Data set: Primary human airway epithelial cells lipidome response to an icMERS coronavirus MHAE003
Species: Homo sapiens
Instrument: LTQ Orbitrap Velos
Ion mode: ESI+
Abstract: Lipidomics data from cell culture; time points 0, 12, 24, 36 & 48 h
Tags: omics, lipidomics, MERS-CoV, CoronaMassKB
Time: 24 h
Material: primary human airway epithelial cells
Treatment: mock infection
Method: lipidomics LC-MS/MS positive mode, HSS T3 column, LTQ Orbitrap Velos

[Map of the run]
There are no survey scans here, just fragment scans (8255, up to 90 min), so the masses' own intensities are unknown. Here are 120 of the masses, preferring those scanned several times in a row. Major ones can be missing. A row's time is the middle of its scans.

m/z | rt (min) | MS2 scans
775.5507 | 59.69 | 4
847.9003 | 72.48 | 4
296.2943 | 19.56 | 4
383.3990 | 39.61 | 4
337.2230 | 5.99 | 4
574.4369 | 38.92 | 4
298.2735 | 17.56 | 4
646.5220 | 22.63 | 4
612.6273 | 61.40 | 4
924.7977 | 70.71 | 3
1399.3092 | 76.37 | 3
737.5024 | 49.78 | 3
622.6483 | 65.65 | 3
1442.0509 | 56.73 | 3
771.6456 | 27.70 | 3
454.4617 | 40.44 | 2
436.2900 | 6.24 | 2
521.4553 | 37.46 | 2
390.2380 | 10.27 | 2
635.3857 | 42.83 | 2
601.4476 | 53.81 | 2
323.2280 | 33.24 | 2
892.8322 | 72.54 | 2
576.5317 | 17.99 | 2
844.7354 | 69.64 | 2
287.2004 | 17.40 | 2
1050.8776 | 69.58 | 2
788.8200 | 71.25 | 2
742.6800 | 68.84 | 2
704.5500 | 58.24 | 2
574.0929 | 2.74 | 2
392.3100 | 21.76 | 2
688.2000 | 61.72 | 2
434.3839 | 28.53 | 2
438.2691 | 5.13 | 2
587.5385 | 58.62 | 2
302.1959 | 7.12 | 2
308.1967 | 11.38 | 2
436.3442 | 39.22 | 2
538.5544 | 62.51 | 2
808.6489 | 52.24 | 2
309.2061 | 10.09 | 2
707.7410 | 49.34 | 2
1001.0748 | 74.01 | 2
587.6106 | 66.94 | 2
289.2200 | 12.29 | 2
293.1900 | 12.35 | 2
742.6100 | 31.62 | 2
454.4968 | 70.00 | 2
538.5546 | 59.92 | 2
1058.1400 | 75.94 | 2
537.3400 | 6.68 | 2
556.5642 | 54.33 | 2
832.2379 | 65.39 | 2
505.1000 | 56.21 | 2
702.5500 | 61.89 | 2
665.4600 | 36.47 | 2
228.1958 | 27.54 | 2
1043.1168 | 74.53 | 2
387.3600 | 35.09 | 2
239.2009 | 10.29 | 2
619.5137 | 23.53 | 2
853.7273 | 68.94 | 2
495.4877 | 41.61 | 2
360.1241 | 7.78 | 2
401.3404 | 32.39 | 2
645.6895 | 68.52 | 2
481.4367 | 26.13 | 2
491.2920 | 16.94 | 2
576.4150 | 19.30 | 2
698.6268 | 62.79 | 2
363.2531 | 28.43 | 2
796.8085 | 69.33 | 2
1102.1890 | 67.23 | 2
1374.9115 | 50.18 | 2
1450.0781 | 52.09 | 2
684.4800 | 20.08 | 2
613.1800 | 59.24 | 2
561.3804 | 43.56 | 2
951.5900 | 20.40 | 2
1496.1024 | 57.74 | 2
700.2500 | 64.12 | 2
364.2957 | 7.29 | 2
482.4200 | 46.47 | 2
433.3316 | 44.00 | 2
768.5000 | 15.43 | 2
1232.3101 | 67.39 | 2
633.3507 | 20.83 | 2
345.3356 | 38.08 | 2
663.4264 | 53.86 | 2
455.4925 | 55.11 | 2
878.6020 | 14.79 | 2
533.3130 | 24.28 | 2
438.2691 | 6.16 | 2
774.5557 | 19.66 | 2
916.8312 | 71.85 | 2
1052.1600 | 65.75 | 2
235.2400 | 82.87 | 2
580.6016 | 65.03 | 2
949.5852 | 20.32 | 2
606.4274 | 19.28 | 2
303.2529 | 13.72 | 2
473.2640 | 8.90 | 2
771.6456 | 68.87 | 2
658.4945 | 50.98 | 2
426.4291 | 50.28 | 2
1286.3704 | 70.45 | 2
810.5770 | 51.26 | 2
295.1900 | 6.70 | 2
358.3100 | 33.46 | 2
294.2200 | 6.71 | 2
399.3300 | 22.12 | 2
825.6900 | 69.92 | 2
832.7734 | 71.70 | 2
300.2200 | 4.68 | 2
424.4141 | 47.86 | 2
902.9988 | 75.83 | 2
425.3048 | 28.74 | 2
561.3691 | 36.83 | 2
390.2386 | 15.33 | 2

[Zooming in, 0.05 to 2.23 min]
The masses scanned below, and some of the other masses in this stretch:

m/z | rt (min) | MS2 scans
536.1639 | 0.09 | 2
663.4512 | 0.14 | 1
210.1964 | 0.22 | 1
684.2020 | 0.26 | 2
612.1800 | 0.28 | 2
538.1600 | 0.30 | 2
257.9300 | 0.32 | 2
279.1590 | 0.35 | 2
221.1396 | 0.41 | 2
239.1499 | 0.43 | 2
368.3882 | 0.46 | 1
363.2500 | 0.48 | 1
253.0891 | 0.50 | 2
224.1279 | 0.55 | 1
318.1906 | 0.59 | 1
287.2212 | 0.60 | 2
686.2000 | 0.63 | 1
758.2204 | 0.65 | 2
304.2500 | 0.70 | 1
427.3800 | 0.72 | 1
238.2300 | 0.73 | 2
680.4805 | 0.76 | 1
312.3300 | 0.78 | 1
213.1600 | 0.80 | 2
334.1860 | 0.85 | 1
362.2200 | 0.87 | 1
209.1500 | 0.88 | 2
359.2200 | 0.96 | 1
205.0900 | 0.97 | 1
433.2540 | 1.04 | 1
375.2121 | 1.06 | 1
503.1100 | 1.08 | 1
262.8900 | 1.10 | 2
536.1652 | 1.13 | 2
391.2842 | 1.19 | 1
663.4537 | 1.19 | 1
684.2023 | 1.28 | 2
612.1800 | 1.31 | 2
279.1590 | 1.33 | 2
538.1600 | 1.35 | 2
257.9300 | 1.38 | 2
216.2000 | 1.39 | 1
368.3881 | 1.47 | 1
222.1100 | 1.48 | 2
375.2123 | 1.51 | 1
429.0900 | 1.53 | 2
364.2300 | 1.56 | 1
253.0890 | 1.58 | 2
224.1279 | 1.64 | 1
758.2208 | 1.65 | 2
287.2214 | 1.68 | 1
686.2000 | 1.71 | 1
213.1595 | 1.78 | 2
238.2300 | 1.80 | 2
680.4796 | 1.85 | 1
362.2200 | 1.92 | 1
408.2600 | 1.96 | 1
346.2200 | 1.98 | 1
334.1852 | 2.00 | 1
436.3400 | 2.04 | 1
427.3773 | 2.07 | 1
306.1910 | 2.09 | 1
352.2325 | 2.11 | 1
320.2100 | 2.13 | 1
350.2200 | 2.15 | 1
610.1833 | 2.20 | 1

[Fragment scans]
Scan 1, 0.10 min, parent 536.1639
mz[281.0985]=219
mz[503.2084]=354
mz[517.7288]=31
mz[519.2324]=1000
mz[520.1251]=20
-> Tentative composition C26H26F4N3O3S+. This scan alone may not settle the call. Some main peaks are unassigned, so the spectrum may be mixed.

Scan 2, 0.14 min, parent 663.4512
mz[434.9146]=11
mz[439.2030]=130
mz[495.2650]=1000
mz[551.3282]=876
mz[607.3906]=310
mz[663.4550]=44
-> Likely Tris(2,4-di-tert-butylphenyl)phosphate, CC(C)(C)c1ccc(OP(=O)(Oc2ccc(C(C)(C)C)cc2C(C)(C)C)Oc2ccc(C(C)(C)C)cc2C(C)(C)C)c(C(C)(C)C)c1 (C42H63O4P, [M+H]+). Confidence 0.80. Class: Organic phosphoric acids and derivatives.
Chance of each structure for C42H63O4P [M+H]+:
Tris(2,4-di-tert-butylphenyl)phosphate, CC(C)(C)c1ccc(OP(=O)(Oc2ccc(C(C)(C)C)cc2C(C)(C)C)Oc2ccc(C(C)(C)C)cc2C(C)(C)C)c(C(C)(C)C)c1 (0.80)
tris(3,5-ditert-butylphenyl) phosphate, CC(C)(C)c1cc(OP(=O)(Oc2cc(C(C)(C)C)cc(C(C)(C)C)c2)Oc2cc(C(C)(C)C)cc(C(C)(C)C)c2)cc(C(C)(C)C)c1 (0.04)
none of these (0.16)
Fragment ions:
663.4550 = C42H64O4P+ (precursor)
607.3906 = C38H56O4P+ (loss of C4H8)
551.3282 = C34H48O4P+ (loss of C8H16)
495.2650 = C30H40O4P+ (loss of C12H24)
439.2030 = C26H32O4P+

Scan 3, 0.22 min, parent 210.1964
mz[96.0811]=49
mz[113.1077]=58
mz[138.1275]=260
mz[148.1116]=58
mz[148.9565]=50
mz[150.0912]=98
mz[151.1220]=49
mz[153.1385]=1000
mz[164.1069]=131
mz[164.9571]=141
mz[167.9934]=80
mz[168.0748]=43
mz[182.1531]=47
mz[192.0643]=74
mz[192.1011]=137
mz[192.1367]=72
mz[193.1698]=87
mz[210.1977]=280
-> Ion C12H24N3+, likely [M+H]+ of C12H23N3; structure open. This scan alone may not settle the call. Confidence 0.79.
Fragment ions:
210.1977 = C12H24N3+ (precursor)
193.1698 = C12H21N2+ (loss of NH3)
153.1385 = C9H17N2+ (loss of C3H7N)
151.1220 = C9H15N2+ (loss of C3H9N)
138.1275 = C9H16N+ (loss of C3H8N2)
113.1077 = C6H13N2+ (loss of C6H11N)
96.0811 = C6H10N+ (loss of C6H14N2)

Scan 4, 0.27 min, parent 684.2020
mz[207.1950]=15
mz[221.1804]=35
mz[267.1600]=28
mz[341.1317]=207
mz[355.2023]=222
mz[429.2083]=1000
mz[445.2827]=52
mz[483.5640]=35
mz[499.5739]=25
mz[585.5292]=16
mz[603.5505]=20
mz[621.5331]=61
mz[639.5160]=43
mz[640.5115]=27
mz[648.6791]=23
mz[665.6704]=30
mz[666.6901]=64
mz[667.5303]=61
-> Likely siloxane background ion. This scan alone may not settle the call. Confidence 0.93.

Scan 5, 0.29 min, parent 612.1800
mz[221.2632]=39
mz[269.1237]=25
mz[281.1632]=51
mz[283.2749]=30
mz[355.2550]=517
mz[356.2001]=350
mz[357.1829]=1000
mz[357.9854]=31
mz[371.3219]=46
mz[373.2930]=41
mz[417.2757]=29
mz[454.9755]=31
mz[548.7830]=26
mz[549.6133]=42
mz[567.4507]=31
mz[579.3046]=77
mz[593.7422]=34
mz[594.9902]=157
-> Likely siloxane background ion. This scan alone may not settle the call. Confidence 0.88.

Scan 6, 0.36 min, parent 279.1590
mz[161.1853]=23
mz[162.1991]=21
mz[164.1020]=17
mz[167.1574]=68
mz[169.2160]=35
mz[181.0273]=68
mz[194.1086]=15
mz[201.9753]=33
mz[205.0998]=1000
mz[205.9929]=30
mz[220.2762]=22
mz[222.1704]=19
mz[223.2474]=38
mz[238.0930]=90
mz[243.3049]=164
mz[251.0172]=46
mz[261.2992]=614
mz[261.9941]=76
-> Ion formula C16H23O4+; adduct and structure open. This scan alone may not settle the call.

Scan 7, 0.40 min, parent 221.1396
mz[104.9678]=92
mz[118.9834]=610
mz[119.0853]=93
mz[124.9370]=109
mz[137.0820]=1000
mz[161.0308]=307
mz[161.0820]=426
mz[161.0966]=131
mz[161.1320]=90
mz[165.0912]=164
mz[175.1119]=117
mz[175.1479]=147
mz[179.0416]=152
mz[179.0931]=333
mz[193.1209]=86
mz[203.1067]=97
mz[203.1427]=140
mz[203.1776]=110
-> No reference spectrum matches. No confident formula. Neutral losses: C3H6 to 179.0931. Low-mass fragments fit 161.1320 C12H17+.

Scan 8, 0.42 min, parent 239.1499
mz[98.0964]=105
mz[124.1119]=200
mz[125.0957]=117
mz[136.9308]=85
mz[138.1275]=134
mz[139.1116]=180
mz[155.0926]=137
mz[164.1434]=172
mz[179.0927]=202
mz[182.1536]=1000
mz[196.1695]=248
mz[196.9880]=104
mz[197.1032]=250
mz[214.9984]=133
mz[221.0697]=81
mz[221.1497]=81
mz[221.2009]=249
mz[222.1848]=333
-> Tentative composition C11H19N4O2+. The call may need more than this one scan. Confidence 0.76.
Fragment ions:
197.1032 = C8H13N4O2+ (loss of C3H6)
179.0927 = C8H11N4O+ (loss of C3H8O)
155.0926 = C6H11N4O+ (loss of C5H8O)
139.1116 = C9H15O+ (loss of C2H4N4O)
138.1275 = C9H16N+ (loss of C2H3N3O2)
125.0957 = C8H13O+ (loss of C3H6N4O)
124.1119 = C8H14N+ (loss of C3H5N3O2)
98.0964 = C6H12N+ (loss of C5H7N3O2)

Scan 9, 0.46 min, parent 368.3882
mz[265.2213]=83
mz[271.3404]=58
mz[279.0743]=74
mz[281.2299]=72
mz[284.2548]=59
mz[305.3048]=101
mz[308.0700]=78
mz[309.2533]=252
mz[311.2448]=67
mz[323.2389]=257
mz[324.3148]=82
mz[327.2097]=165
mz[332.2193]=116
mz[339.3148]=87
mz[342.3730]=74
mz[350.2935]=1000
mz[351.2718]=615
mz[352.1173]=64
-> Tentative composition C24H50NO+. Some main peaks are unassigned, so the spectrum may be mixed.

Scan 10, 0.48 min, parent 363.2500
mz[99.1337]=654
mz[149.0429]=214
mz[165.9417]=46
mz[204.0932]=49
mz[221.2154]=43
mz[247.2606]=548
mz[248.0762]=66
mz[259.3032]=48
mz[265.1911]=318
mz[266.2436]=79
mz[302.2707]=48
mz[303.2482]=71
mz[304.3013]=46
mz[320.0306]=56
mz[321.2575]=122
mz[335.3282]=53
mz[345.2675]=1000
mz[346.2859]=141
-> Tentative composition C20H36NaO4+. This scan alone may not settle the call. Some main peaks are unassigned, so the spectrum may be mixed.

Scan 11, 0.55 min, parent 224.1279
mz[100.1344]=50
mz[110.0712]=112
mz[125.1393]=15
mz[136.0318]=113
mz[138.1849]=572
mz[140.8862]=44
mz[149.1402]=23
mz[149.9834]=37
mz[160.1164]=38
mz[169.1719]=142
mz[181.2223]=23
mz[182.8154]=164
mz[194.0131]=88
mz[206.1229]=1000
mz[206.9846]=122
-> Tentative composition C12H18NO3+. Some main peaks are unassigned, so the spectrum may be mixed.

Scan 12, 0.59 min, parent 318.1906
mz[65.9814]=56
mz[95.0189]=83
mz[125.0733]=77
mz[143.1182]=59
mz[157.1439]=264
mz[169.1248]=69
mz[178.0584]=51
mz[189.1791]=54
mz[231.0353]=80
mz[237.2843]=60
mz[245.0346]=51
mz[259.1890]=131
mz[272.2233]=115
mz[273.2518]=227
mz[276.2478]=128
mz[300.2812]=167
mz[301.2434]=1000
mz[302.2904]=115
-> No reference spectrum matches. No confident formula. Low-mass fragments fit 157.1439 C7H17N4+, 143.1182 C7H15N2O+.

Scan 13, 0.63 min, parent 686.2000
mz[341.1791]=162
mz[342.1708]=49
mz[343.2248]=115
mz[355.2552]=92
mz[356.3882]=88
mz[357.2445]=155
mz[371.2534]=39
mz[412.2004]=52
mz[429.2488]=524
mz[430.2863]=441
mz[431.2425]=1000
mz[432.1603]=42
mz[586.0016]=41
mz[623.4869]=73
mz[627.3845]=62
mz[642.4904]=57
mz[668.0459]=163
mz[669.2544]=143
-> Likely siloxane background ion. This scan alone may not settle the call. Confidence 0.93.

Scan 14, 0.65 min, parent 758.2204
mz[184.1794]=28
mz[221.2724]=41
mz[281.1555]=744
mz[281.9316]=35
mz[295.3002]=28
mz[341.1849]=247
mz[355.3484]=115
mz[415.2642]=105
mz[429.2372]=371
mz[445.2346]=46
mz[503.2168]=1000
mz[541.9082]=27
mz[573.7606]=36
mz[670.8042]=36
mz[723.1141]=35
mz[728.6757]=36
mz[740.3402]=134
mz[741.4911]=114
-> Likely siloxane background ion. This scan alone may not settle the call. Confidence 0.93.

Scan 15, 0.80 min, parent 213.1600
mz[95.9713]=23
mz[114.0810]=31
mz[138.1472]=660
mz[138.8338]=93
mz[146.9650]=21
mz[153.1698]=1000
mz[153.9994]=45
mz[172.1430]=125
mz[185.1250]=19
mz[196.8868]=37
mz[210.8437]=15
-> Ion formula C11H21N2O2+; adduct and structure open. This scan alone may not settle the call. Some main peaks are unassigned, so the spectrum may be mixed.

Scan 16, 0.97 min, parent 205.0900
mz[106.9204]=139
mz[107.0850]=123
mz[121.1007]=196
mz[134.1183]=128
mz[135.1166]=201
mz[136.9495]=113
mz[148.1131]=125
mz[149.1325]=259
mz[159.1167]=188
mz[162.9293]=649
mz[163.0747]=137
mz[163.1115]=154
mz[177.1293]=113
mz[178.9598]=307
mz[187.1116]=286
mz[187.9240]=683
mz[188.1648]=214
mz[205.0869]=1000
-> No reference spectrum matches. No confident formula. Low-mass fragments fit 159.1167 C12H15+.

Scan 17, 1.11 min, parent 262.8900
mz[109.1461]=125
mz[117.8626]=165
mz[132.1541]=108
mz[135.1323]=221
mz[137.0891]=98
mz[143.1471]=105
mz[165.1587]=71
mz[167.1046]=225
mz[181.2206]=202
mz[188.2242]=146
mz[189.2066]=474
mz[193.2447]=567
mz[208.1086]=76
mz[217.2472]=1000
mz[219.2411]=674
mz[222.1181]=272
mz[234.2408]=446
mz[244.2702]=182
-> Likely inorganic or metal-containing ion. This scan alone may not settle the call. Confidence 0.52.

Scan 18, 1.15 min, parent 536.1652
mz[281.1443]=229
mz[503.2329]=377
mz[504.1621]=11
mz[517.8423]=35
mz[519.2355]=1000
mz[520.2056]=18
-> Likely siloxane background ion. This scan alone may not settle the call. Confidence 0.93.

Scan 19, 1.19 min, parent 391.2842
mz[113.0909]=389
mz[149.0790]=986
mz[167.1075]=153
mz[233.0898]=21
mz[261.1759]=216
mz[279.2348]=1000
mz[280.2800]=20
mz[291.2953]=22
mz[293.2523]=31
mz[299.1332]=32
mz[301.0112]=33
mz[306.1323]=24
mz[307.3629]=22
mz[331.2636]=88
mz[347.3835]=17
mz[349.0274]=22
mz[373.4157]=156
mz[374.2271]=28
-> Tentative composition C24H39O4+. This scan alone may not settle the call. Some main peaks are unassigned, so the spectrum may be mixed.

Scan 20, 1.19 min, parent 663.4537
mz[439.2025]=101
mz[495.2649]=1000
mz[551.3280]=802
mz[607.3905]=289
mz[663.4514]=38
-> Likely Tris(2,4-di-tert-butylphenyl)phosphate, CC(C)(C)c1ccc(OP(=O)(Oc2ccc(C(C)(C)C)cc2C(C)(C)C)Oc2ccc(C(C)(C)C)cc2C(C)(C)C)c(C(C)(C)C)c1 (C42H63O4P, [M+H]+). Confidence 0.80. Class: Organic phosphoric acids and derivatives.
Chance of each structure for C42H63O4P [M+H]+:
Tris(2,4-di-tert-butylphenyl)phosphate, CC(C)(C)c1ccc(OP(=O)(Oc2ccc(C(C)(C)C)cc2C(C)(C)C)Oc2ccc(C(C)(C)C)cc2C(C)(C)C)c(C(C)(C)C)c1 (0.80)
tris(3,5-ditert-butylphenyl) phosphate, CC(C)(C)c1cc(OP(=O)(Oc2cc(C(C)(C)C)cc(C(C)(C)C)c2)Oc2cc(C(C)(C)C)cc(C(C)(C)C)c2)cc(C(C)(C)C)c1 (0.04)
none of these (0.16)
Fragment ions:
663.4514 = C42H64O4P+ (precursor)
607.3905 = C38H56O4P+ (loss of C4H8)
551.3280 = C34H48O4P+ (loss of C8H16)
495.2649 = C30H40O4P+ (loss of C12H24)
439.2025 = C26H32O4P+

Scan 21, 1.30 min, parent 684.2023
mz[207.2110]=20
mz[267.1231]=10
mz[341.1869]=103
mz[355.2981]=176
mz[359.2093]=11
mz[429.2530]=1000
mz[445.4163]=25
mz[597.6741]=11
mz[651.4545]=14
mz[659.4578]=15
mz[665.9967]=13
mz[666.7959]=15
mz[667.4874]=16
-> Likely siloxane background ion. This scan alone may not settle the call. Confidence 0.93.

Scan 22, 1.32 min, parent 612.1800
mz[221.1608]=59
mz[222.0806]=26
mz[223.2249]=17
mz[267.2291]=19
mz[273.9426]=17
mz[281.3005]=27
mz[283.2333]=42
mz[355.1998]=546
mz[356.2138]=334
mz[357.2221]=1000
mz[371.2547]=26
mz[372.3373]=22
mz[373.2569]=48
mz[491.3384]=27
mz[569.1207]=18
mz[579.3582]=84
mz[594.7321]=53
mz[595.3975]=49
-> Likely siloxane background ion. This scan alone may not settle the call. Confidence 0.78.

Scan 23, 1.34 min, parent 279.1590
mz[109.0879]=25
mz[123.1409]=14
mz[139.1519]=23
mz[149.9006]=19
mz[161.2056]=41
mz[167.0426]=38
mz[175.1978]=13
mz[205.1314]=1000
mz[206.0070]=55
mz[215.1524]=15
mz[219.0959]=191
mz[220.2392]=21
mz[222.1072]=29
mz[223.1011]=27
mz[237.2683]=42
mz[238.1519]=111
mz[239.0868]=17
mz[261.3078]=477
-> Ion formula C16H23O4+; adduct and structure open. This scan alone may not settle the call. Some main peaks are unassigned, so the spectrum may be mixed.

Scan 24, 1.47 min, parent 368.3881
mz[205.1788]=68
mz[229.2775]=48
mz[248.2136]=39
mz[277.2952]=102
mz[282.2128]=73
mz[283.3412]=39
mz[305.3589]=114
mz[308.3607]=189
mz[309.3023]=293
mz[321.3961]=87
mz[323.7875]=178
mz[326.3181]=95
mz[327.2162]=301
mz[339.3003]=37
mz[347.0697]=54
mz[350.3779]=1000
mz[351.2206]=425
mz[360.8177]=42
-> Tentative composition C24H50NO+. Some main peaks are unassigned, so the spectrum may be mixed.

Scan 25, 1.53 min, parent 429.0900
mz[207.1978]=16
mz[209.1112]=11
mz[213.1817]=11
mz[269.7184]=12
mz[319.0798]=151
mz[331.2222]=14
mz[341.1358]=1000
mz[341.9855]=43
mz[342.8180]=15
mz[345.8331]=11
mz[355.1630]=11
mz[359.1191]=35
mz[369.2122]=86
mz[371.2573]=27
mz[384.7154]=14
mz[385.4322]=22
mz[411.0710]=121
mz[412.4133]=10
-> Likely siloxane background ion. This scan alone may not settle the call. Confidence 0.93.

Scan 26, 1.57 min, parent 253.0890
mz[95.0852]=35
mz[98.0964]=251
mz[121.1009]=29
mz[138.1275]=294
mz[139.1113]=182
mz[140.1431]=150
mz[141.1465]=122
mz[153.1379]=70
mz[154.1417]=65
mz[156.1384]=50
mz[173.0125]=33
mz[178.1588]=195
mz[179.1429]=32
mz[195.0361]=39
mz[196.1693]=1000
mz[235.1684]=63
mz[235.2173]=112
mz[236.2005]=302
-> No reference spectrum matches. No confident formula.

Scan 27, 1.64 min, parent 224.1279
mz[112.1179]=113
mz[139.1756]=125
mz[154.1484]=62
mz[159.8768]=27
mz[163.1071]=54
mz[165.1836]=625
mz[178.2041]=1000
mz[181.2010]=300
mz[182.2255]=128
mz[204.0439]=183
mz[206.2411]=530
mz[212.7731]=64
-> Tentative composition C12H18NO3+. This scan alone may not settle the call. Some main peaks are unassigned, so the spectrum may be mixed.

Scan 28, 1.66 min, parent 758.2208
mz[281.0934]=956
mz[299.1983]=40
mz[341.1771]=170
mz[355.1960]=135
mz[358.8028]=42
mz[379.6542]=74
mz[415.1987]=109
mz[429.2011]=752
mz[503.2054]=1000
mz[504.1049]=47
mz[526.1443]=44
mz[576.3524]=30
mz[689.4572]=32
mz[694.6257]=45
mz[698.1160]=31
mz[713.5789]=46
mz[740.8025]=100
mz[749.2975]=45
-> Likely siloxane background ion. This scan alone may not settle the call. Confidence 0.93.

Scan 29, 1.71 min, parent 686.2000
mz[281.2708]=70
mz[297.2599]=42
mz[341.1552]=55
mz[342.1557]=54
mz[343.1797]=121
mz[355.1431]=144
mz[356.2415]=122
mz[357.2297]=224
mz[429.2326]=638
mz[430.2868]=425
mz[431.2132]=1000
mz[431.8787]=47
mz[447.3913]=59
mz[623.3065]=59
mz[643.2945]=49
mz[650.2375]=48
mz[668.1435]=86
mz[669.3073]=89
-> Likely siloxane background ion. This scan alone may not settle the call. Confidence 0.93.

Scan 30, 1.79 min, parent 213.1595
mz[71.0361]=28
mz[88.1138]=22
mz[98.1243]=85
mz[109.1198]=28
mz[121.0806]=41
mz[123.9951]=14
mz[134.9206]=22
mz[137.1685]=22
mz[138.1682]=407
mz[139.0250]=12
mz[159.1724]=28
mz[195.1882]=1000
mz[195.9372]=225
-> Ion formula C11H21N2O2+; adduct and structure open. This scan alone may not settle the call. Some main peaks are unassigned, so the spectrum may be mixed.

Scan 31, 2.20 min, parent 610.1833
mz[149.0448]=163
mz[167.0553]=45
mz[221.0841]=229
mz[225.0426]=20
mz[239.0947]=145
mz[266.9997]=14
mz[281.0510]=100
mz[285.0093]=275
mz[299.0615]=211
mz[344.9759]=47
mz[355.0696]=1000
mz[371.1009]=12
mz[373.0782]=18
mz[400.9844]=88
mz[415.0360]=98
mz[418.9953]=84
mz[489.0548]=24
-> Likely siloxane background ion. Confidence 0.95.

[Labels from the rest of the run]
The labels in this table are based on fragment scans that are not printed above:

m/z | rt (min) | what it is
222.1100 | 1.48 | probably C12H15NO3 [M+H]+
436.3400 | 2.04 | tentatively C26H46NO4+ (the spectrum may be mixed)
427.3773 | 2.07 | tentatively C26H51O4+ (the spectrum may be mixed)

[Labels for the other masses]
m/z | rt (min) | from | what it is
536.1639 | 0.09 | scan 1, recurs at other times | tentatively C26H26F4N3O3S+ (the spectrum may be mixed) (perhaps background, or a peak's tail)
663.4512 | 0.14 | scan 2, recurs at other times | likely Tris(2,4-di-tert-butylphenyl)phosphate, C42H63O4P [M+H]+, usually a lab contaminant (perhaps background, or a peak's tail)
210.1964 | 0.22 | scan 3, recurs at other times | probably C12H23N3 [M+H]+ (perhaps background, or a peak's tail)
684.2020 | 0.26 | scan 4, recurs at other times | probably a siloxane background ion (perhaps background, or a peak's tail)
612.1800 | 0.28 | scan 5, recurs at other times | probably a siloxane background ion (perhaps background, or a peak's tail)
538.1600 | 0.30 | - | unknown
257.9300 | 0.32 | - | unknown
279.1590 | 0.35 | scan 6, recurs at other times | probably C16H23O4+ (perhaps background, or a peak's tail)
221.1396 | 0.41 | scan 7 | unknown
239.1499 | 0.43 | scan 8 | tentatively C11H19N4O2+
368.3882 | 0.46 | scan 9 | tentatively C24H50NO+ (the spectrum may be mixed)
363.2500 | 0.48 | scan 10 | tentatively C20H36NaO4+ (the spectrum may be mixed)
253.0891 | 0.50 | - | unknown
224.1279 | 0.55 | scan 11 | tentatively C12H18NO3+ (the spectrum may be mixed)
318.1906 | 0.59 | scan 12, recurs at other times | unknown (perhaps background, or a peak's tail)
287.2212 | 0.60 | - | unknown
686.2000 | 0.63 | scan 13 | probably a siloxane background ion
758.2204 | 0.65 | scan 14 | probably a siloxane background ion
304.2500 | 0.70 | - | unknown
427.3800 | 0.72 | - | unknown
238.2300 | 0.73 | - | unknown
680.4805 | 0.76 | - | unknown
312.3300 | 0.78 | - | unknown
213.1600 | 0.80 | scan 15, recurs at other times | probably C11H21N2O2+ (the spectrum may be mixed) (perhaps background, or a peak's tail)
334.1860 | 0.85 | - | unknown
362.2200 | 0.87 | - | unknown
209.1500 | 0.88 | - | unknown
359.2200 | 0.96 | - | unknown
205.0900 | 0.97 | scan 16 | unknown
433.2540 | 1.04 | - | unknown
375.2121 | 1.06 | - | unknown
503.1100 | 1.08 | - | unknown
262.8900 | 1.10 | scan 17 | probably an inorganic or metal-containing ion
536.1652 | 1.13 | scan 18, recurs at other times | probably a siloxane background ion (perhaps background, or a peak's tail)
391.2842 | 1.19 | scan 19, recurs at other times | tentatively C24H39O4+ (the spectrum may be mixed) (perhaps background, or a peak's tail)
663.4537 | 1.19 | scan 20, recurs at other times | likely Tris(2,4-di-tert-butylphenyl)phosphate, C42H63O4P [M+H]+, usually a lab contaminant (perhaps background, or a peak's tail)
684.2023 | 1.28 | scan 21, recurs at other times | probably a siloxane background ion (perhaps background, or a peak's tail)
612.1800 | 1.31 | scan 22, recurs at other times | probably a siloxane background ion (perhaps background, or a peak's tail)
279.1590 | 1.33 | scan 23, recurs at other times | probably C16H23O4+ (the spectrum may be mixed) (perhaps background, or a peak's tail)
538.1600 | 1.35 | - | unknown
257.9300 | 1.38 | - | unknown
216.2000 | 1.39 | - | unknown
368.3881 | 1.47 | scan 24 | tentatively C24H50NO+ (the spectrum may be mixed)
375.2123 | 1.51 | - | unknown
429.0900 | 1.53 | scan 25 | probably a siloxane background ion
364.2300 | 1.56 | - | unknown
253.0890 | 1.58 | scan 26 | unknown
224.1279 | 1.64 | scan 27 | tentatively C12H18NO3+ (the spectrum may be mixed)
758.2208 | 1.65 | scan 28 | probably a siloxane background ion
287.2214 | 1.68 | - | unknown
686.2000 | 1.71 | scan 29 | probably a siloxane background ion
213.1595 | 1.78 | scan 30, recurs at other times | probably C11H21N2O2+ (the spectrum may be mixed) (perhaps background, or a peak's tail)
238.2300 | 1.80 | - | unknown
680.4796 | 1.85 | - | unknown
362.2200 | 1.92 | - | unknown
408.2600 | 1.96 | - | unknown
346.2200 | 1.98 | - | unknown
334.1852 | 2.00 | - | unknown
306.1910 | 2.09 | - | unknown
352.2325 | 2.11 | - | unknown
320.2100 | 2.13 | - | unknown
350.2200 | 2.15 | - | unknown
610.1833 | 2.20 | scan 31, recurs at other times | probably a siloxane background ion (perhaps background, or a peak's tail)